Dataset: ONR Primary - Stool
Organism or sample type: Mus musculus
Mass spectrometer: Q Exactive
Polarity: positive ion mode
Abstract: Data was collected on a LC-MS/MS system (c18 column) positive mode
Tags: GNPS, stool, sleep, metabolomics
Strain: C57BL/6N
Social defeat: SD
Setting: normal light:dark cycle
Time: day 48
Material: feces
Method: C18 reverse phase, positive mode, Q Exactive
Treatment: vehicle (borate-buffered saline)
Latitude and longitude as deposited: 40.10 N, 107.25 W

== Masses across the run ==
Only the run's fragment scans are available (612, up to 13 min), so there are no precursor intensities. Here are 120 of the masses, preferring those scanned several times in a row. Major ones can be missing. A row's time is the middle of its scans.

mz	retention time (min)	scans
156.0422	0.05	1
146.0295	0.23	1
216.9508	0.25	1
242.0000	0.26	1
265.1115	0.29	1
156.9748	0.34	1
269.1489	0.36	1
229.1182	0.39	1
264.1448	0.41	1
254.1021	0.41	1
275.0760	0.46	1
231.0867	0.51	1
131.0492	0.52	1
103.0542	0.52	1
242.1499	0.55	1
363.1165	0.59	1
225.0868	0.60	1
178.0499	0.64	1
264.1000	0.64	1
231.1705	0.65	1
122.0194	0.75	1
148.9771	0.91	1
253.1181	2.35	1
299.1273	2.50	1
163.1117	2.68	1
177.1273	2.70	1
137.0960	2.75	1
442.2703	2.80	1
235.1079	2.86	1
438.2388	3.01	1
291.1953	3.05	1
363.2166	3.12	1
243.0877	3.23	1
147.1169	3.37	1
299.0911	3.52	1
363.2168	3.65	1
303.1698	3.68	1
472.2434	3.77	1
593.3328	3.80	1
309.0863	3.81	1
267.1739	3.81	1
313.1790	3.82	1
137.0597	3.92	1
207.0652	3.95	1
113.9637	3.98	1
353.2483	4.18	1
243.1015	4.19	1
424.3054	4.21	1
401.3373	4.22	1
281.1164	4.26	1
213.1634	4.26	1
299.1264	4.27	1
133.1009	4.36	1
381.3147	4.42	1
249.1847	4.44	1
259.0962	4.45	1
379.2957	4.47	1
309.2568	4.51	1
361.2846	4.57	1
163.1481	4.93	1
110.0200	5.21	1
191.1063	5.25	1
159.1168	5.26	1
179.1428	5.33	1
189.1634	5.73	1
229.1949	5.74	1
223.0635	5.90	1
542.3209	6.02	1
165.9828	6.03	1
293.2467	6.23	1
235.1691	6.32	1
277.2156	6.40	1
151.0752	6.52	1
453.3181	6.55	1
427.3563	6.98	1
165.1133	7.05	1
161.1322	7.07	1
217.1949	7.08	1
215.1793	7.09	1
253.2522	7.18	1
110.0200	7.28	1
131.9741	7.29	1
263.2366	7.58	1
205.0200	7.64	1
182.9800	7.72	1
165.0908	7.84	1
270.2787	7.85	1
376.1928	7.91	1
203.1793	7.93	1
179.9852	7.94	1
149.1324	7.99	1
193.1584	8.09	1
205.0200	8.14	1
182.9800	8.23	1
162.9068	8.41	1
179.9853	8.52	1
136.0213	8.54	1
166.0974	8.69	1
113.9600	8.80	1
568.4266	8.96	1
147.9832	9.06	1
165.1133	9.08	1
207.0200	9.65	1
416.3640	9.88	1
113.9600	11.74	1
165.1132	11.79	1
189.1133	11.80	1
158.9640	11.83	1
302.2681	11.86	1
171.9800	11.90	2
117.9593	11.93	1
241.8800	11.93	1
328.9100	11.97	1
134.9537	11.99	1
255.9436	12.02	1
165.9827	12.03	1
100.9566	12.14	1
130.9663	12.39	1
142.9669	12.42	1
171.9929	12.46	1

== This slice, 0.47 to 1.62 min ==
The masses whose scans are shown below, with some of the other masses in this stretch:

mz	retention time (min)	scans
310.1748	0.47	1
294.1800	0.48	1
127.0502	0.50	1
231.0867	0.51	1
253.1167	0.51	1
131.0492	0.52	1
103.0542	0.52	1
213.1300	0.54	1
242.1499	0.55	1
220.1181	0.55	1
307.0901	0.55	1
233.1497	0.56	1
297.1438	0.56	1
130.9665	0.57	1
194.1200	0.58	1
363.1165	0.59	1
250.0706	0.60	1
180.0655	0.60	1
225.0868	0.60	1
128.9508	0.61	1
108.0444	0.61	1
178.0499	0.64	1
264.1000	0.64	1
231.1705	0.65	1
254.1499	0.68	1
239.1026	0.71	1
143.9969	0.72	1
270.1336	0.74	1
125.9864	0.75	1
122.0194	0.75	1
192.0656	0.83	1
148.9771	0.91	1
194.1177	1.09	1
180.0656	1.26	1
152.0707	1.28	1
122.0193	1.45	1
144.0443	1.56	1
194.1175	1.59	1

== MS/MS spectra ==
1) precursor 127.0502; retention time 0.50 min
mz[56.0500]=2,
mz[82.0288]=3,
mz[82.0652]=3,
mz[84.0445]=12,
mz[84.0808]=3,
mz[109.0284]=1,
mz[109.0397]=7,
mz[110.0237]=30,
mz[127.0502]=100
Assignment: Thymine, C5H6N2O2, [M+H]+, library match (level 2). SMILES c1(=O)[nH]cc(C)c(=O)[nH]1.
Peak formulas, by exact mass: 127.0502 C5H7N2O2+ precursor | 110.0237 C5H4NO2+ loss of NH3 | 109.0397 C5H5N2O+ loss of H2O | 84.0445 C4H6NO+ loss of HNCO | 82.0288 C4H4NO+ loss of CH3NO | 56.0500 C3H6N+ loss of C2HNO2

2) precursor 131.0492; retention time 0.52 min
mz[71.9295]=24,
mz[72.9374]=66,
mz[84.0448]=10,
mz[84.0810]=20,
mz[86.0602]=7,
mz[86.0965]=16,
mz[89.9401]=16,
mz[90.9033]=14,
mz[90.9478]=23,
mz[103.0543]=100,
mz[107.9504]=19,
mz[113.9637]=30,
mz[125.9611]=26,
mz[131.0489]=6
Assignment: Precursor loses CO to 103.0543. Fragments with one fitting formula: 103.0543 C8H7+, 84.0810 C5H10N+.

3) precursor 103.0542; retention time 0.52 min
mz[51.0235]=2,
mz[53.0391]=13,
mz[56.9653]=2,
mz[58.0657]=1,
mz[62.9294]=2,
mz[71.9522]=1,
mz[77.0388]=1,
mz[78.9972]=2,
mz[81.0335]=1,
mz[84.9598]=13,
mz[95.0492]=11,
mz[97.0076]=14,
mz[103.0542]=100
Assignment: The ion is C8H7+. A better scan would help confirm this.

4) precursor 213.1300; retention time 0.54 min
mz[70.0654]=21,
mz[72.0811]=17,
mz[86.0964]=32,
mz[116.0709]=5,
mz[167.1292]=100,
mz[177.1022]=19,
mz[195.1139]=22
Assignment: No confident match or formula.

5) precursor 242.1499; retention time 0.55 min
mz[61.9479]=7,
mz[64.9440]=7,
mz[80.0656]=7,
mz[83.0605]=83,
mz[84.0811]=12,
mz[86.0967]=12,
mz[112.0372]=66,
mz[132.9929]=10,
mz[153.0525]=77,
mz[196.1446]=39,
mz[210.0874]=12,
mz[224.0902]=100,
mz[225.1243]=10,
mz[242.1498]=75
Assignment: Best ion formula, uncertain: C11H20N3O3+. (p = 0.63). Likely class: Carboxylic acids and derivatives.
Ranked candidates for C11H19N3O3 [M+H]+: leuhistin, CC(C)CC(N)C(O)(Cc1c[nH]cn1)C(=O)O: 6% | CC(C)CC(NC(=O)C1CCC(N)=N1)C(=O)O (in silico): 5% | CCC(C)C(NC(=O)C1CCC(N)=N1)C(=O)O (in silico): 5% | not listed: 84%
Peak formulas, by exact mass: 242.1498 C11H20N3O3+ precursor | 225.1243 C11H17N2O3+ loss of NH3 | 196.1446 C10H18N3O+ loss of CH2O2 | 153.0525 C6H7N3O2+• | 86.0967 C5H12N+ loss of C6H8N2O3 | 84.0811 C5H10N+ loss of C6H10N2O3 | 83.0605 C4H7N2+ loss of C7H13NO3

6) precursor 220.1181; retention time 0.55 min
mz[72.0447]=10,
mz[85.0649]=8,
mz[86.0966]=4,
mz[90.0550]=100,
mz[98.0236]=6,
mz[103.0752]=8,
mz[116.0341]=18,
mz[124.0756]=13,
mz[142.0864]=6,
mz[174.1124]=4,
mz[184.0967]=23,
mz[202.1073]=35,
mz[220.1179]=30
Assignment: pantothenic acid, C9H17NO5, [M+H]+, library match (level 2). SMILES CC(C)(CO)C(O)C(=O)NCCC(=O)O.
Peak formulas, by exact mass: 220.1179 C9H18NO5+ precursor | 202.1073 C9H16NO4+ loss of H2O | 184.0967 C9H14NO3+ loss of 2 H2O | 174.1124 C8H16NO3+ loss of CH2O2 | 142.0864 C7H12NO2+ loss of C2H6O3 | 124.0756 C7H10NO+ | 116.0341 C4H6NO3+ (piece *C(=O)NCCC(=O)O) | 103.0752 C5H11O2+ (piece *C(O)C(C)(C)CO) | 98.0236 C4H4NO2+ | 90.0550 C3H8NO2+ loss of C6H10O3 | 86.0966 C5H12N+ loss of C4H6O5 | 85.0649 C5H9O+ loss of C4H9NO4 | 72.0447 C3H6NO+ loss of C6H12O4

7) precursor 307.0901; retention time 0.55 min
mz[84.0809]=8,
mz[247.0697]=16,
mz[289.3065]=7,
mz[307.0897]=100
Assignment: Best ion formula, uncertain: C12H16N2NaO6+. (p = 0.55).
Peak formulas, by exact mass: 307.0897 C12H16N2NaO6+ precursor | 247.0697 C10H12N2NaO4+ loss of C2H4O2 | 84.0809 C5H10N+

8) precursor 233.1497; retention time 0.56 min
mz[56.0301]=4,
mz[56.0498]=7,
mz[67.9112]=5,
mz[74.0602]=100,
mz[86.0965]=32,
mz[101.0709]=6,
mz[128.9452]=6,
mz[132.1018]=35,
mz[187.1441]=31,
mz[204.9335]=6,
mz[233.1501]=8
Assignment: Likely formula C10H20N2O4 ([M+H]+, ion C10H21N2O4+). (p = 0.98). Likely class: Carboxylic acids and derivatives.
Peak formulas, by exact mass: 233.1501 C10H21N2O4+ precursor | 187.1441 C9H19N2O2+ loss of CH2O2 | 132.1018 C6H14NO2+ loss of C4H7NO2 | 101.0709 C4H9N2O+ loss of C6H12O3 | 86.0965 C5H12N+ loss of C5H9NO4 | 74.0602 C3H8NO+ loss of C7H13NO3 | 56.0498 C3H6N+ loss of C7H15NO4

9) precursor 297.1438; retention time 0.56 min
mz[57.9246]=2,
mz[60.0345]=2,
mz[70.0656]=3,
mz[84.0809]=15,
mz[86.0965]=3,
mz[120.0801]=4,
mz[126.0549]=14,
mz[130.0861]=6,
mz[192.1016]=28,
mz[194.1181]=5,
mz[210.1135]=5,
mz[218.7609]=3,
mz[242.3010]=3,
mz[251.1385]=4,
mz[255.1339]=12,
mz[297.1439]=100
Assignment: Likely formula C14H20N2O5 ([M+H]+, ion C14H21N2O5+). (p = 0.94). Likely class: Carboxylic acids and derivatives.
Ranked candidates for C14H20N2O5 [M+H]+: CC(=O)NC(CCCCn1cc(O)c(=O)cc1C)C(=O)O (in silico): 7% | CC(=O)NC(CCCCn1ccc(=O)c(O)c1C)C(=O)O (in silico): 5% | CC(=O)NC(CCCCNCC(=O)c1ccco1)C(=O)O (in silico): 4% | not listed: 84%
Peak formulas, by exact mass: 297.1439 C14H21N2O5+ precursor | 255.1339 C12H19N2O4+ loss of C2H2O | 251.1385 C13H19N2O3+ loss of CH2O2 | 210.1135 C11H16NO3+ loss of C3H5NO2 | 194.1181 C11H16NO2+ loss of C3H5NO3 | 192.1016 C11H14NO2+ loss of C3H7NO3 | 130.0861 C6H12NO2+ loss of C8H9NO3 | 126.0549 C6H8NO2+ loss of C8H13NO3 | 120.0801 C8H10N+ loss of C6H11NO5 | 86.0965 C5H12N+ | 84.0809 C5H10N+ | 70.0656 C4H8N+

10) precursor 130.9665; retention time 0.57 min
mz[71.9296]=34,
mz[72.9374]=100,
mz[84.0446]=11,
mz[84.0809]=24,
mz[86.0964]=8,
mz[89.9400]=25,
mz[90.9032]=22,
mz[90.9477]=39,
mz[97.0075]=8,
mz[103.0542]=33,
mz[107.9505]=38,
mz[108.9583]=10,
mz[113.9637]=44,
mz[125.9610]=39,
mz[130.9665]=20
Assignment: Likely inorganic or metal-containing ion. (p = 0.80)

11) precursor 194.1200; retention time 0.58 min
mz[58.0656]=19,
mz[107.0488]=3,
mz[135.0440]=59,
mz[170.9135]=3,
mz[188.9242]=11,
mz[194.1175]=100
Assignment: Likely formula C11H15NO2 ([M+H]+, ion C11H16NO2+). (p = 0.90).
Ranked candidates for C11H15NO2 [M+H]+: Butyl 4-aminobenzoate, CCCCOC(=O)c1ccc(N)cc1: 30% | pentyl pyridine-4-carboxylate, CCCCCOC(=O)c1ccncc1: 7% | not listed: 63%
Peak formulas, by exact mass: 194.1175 C11H16NO2+ precursor | 135.0440 C8H7O2+ loss of C3H9N | 107.0488 C7H7O+ loss of C4H9NO | 58.0656 C3H8N+ loss of C8H8O2

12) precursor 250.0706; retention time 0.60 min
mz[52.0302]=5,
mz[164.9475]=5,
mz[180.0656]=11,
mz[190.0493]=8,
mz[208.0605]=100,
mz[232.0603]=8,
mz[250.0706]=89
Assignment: Likely formula C12H11NO5 ([M+H]+, ion C12H12NO5+). (p = 0.84).
Peak formulas, by exact mass: 250.0706 C12H12NO5+ precursor | 232.0603 C12H10NO4+ loss of H2O | 208.0605 C10H10NO4+ loss of C2H2O | 190.0493 C10H8NO3+ loss of C2H4O2 | 180.0656 C9H10NO3+ loss of C3H2O2

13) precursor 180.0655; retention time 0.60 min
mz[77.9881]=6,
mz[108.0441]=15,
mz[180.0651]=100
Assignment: Likely formula C9H9NO3 ([M+H]+, ion C9H10NO3+). A better scan would help confirm this. (p = 0.88).
Ranked candidates for C9H9NO3 [M+H]+: Adrenochrome, CN1CC(O)C2=CC(=O)C(=O)C=C21: 26% | 4-hydroxy-6-methoxy-2,3-dihydroisoindol-1-one, COc1cc(O)c2c(c1)C(=O)NC2: 8% | Erbstatin, O=CNC=Cc1cc(O)ccc1O: 6% | 6-(1,3-dioxolan-2-yl)pyridine-3-carbaldehyde, O=Cc1ccc(C2OCCO2)nc1: 3% | not listed: 57%
Peak formulas, by exact mass: 180.0651 C9H10NO3+ precursor | 108.0441 C6H6NO+ loss of C3H4O2

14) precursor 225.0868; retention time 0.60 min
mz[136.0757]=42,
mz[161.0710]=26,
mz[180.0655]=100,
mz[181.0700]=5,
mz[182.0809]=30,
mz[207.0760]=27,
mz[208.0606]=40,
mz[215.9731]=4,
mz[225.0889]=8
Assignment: Likely formula C10H12N2O4 ([M+H]+, ion C10H13N2O4+). (p = 0.84).
Peak formulas, by exact mass: 225.0889 C10H13N2O4+ precursor | 208.0606 C10H10NO4+ loss of NH3 | 207.0760 C10H11N2O3+ loss of H2O | 182.0809 C9H12NO3+ loss of HNCO | 180.0655 C9H10NO3+ loss of CH3NO | 161.0710 C9H9N2O+ loss of CH2O2 + H2O | 136.0757 C8H10NO+ loss of C2H3NO3

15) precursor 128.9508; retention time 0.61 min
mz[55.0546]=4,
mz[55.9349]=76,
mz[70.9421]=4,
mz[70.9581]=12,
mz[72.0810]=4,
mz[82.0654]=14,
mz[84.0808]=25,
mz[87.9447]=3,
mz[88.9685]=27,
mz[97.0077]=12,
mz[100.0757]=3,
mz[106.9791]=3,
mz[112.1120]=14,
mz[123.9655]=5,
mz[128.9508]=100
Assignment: Likely inorganic or metal-containing ion. (p = 0.80)

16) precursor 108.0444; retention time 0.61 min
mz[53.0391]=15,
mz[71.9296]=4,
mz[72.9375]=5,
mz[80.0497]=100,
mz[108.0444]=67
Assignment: The ion is C6H6NO+. (p = 1.00).
Peak formulas, by exact mass: 108.0444 C6H6NO+ precursor | 80.0497 C5H6N+ loss of CO | 53.0391 C4H5+ loss of C2HNO

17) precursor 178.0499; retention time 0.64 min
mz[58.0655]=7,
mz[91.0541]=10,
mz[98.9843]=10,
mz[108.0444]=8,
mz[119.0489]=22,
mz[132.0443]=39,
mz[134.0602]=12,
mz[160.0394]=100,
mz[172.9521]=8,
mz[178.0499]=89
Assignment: The ion is C9H8NO3+. (p = 1.00).
Peak formulas, by exact mass: 178.0499 C9H8NO3+ precursor | 160.0394 C9H6NO2+ loss of H2O | 134.0602 C8H8NO+ loss of CO2 | 132.0443 C8H6NO+ loss of CH2O2 | 119.0489 C8H7O+ loss of CHNO2 | 108.0444 C6H6NO+ loss of C3H2O2 | 91.0541 C7H7+ loss of C2HNO3

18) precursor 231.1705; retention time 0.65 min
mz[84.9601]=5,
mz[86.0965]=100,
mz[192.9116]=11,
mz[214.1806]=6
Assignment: Likely formula C11H22N2O3 ([M+H]+, ion C11H23N2O3+). (p = 0.98). Likely class: Carboxylic acids and derivatives.
Peak formulas, by exact mass: 86.0965 C5H12N+ loss of C6H11NO3

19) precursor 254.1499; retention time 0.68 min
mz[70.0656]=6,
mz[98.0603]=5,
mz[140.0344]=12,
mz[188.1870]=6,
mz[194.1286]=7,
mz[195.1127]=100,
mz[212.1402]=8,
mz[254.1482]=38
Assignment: Likely formula C12H19N3O3 ([M+H]+, ion C12H20N3O3+). (p = 0.96).
Ranked candidates for C12H19N3O3 [M+H]+: CC(=O)NCCCC1NC(=O)C2CCCN2C1=O (in silico): 22% | not listed: 78%
Peak formulas, by exact mass: 254.1482 C12H20N3O3+ precursor | 212.1402 C10H18N3O2+ loss of C2H2O | 195.1127 C10H15N2O2+ loss of C2H5NO | 194.1286 C10H16N3O+ loss of C2H4O2 | 140.0344 C6H6NO3+ loss of C6H14N2 | 98.0603 C5H8NO+ loss of C7H12N2O2 | 70.0656 C4H8N+ loss of C8H12N2O3

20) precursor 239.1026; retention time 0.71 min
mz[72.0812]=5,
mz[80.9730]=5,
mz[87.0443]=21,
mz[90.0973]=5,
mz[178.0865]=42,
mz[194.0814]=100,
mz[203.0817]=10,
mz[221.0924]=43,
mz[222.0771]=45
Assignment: The ion is C11H15N2O4+. (p = 0.99).
Peak formulas, by exact mass: 222.0771 C11H12NO4+ loss of NH3 | 221.0924 C11H13N2O3+ loss of H2O | 203.0817 C11H11N2O2+ loss of 2 H2O | 194.0814 C10H12NO3+ loss of CH3NO | 178.0865 C10H12NO2+ loss of CH3NO2 | 87.0443 C4H7O2+ loss of C7H8N2O2 | 72.0812 C4H10N+ loss of C7H5NO4

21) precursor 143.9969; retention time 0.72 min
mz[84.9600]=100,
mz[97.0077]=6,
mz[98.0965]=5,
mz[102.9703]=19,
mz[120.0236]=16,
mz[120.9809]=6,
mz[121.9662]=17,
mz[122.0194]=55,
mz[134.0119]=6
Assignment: Likely inorganic or metal-containing ion. A better scan would help confirm this. (p = 0.77)

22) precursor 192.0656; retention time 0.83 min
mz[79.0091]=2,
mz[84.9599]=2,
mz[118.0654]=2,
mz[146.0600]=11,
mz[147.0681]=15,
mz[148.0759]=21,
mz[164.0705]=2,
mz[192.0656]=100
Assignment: Likely formula C10H9NO3 ([M+H]+, ion C10H10NO3+). (p = 0.96).
Peak formulas, by exact mass: 192.0656 C10H10NO3+ precursor | 164.0705 C9H10NO2+ loss of CO | 148.0759 C9H10NO+ loss of CO2 | 147.0681 C9H9NO+• | 146.0600 C9H8NO+ loss of CH2O2 | 118.0654 C8H8N+ loss of C2H2O3

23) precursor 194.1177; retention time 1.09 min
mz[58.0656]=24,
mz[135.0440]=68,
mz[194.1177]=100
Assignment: Likely formula C11H15NO2 ([M+H]+, ion C11H16NO2+). (p = 0.92).
Ranked candidates for C11H15NO2 [M+H]+: 1,3-Benzodioxolylbutanamine, CCC(N)Cc1ccc2c(c1)OCO2: 15% | 3-[[ethyl(methyl)amino]methyl]benzoic acid, CCN(C)Cc1cccc(C(=O)O)c1: 6% | not listed: 79%
Peak formulas, by exact mass: 194.1177 C11H16NO2+ precursor | 135.0440 C8H7O2+ loss of C3H9N | 58.0656 C3H8N+ loss of C8H8O2

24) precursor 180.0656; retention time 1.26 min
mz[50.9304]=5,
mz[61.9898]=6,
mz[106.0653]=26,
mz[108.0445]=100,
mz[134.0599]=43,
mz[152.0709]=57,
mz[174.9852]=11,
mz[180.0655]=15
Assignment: The ion is C9H10NO3+. (p = 1.00).
Ranked candidates: 2-[2-formyl-5-(hydroxymethyl)pyrrol-1-yl]propanoic acid, CC(C(=O)O)n1c(C=O)ccc1CO as [M+H-H2O]+ (in silico): 17% | CC1C(=O)OCc2ccc(C=O)n21 as [M+H]+: 4% | not listed: 79%
Peak formulas, by exact mass: 180.0655 C9H10NO3+ precursor | 152.0709 C8H10NO2+ loss of CO | 134.0599 C8H8NO+ loss of CH2O2 | 108.0445 C6H6NO+ loss of C3H4O2 | 106.0653 C7H8N+ loss of C2H2O3

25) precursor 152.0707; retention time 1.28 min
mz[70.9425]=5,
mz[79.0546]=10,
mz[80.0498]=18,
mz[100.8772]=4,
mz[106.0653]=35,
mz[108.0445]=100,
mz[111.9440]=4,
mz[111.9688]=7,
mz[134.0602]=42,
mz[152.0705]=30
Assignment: The ion is C8H10NO2+. Possibly formed in the source. (p = 1.00).
Peak formulas, by exact mass: 152.0705 C8H10NO2+ precursor | 134.0602 C8H8NO+ loss of H2O | 108.0445 C6H6NO+ loss of C2H4O | 106.0653 C7H8N+ loss of CH2O2 | 80.0498 C5H6N+ loss of C3H4O2 | 79.0546 C6H7+ loss of C2H3NO2

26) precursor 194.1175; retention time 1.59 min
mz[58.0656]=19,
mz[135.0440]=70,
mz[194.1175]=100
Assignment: Likely formula C11H15NO2 ([M+H]+, ion C11H16NO2+). (p = 0.94).
Ranked candidates for C11H15NO2 [M+H]+: 1,3-Benzodioxolylbutanamine, CCC(N)Cc1ccc2c(c1)OCO2: 11% | CNC(C)Cc1cccc(C(=O)O)c1 (in silico): 6% | 3-[[ethyl(methyl)amino]methyl]benzoic acid, CCN(C)Cc1cccc(C(=O)O)c1: 5% | not listed: 78%
Peak formulas, by exact mass: 194.1175 C11H16NO2+ precursor | 135.0440 C8H7O2+ loss of C3H9N | 58.0656 C3H8N+ loss of C8H8O2

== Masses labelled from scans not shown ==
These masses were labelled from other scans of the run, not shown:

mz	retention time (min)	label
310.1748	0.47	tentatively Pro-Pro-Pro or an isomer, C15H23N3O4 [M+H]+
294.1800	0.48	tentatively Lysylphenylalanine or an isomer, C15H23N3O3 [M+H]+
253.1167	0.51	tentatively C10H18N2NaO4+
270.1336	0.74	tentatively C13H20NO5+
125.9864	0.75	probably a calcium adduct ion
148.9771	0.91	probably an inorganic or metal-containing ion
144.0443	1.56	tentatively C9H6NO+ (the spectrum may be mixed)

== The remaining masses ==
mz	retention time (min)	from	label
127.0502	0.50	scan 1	putatively Thymine, C5H6N2O2 [M+H]+
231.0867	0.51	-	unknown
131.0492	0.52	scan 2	unknown
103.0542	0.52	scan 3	probably C8H7+
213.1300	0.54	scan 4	unknown
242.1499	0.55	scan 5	tentatively C11H20N3O3+
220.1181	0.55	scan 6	putatively pantothenic acid, C9H17NO5 [M+H]+
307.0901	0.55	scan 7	tentatively C12H16N2NaO6+
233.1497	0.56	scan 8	probably C10H20N2O4 [M+H]+
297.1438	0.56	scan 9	probably C14H20N2O5 [M+H]+
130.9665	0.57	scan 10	probably an inorganic or metal-containing ion
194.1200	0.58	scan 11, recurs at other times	probably C11H15NO2 [M+H]+ (perhaps background, or a peak's tail)
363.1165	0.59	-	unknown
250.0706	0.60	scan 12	probably C12H11NO5 [M+H]+
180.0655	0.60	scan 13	probably C9H9NO3 [M+H]+
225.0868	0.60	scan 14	probably C10H12N2O4 [M+H]+
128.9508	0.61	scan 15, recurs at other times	probably an inorganic or metal-containing ion (perhaps background, or a peak's tail)
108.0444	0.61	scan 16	C6H6NO+
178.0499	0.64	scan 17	C9H8NO3+
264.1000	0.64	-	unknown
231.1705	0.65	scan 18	probably C11H22N2O3 [M+H]+
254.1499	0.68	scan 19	probably C12H19N3O3 [M+H]+
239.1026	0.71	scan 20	C11H15N2O4+
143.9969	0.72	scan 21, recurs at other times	probably an inorganic or metal-containing ion (perhaps background, or a peak's tail)
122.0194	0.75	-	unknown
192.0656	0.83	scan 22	probably C10H9NO3 [M+H]+
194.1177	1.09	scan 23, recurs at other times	probably C11H15NO2 [M+H]+ (perhaps background, or a peak's tail)
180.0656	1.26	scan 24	C9H10NO3+
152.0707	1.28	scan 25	C8H10NO2+
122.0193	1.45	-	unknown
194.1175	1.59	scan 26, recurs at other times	probably C11H15NO2 [M+H]+ (perhaps background, or a peak's tail)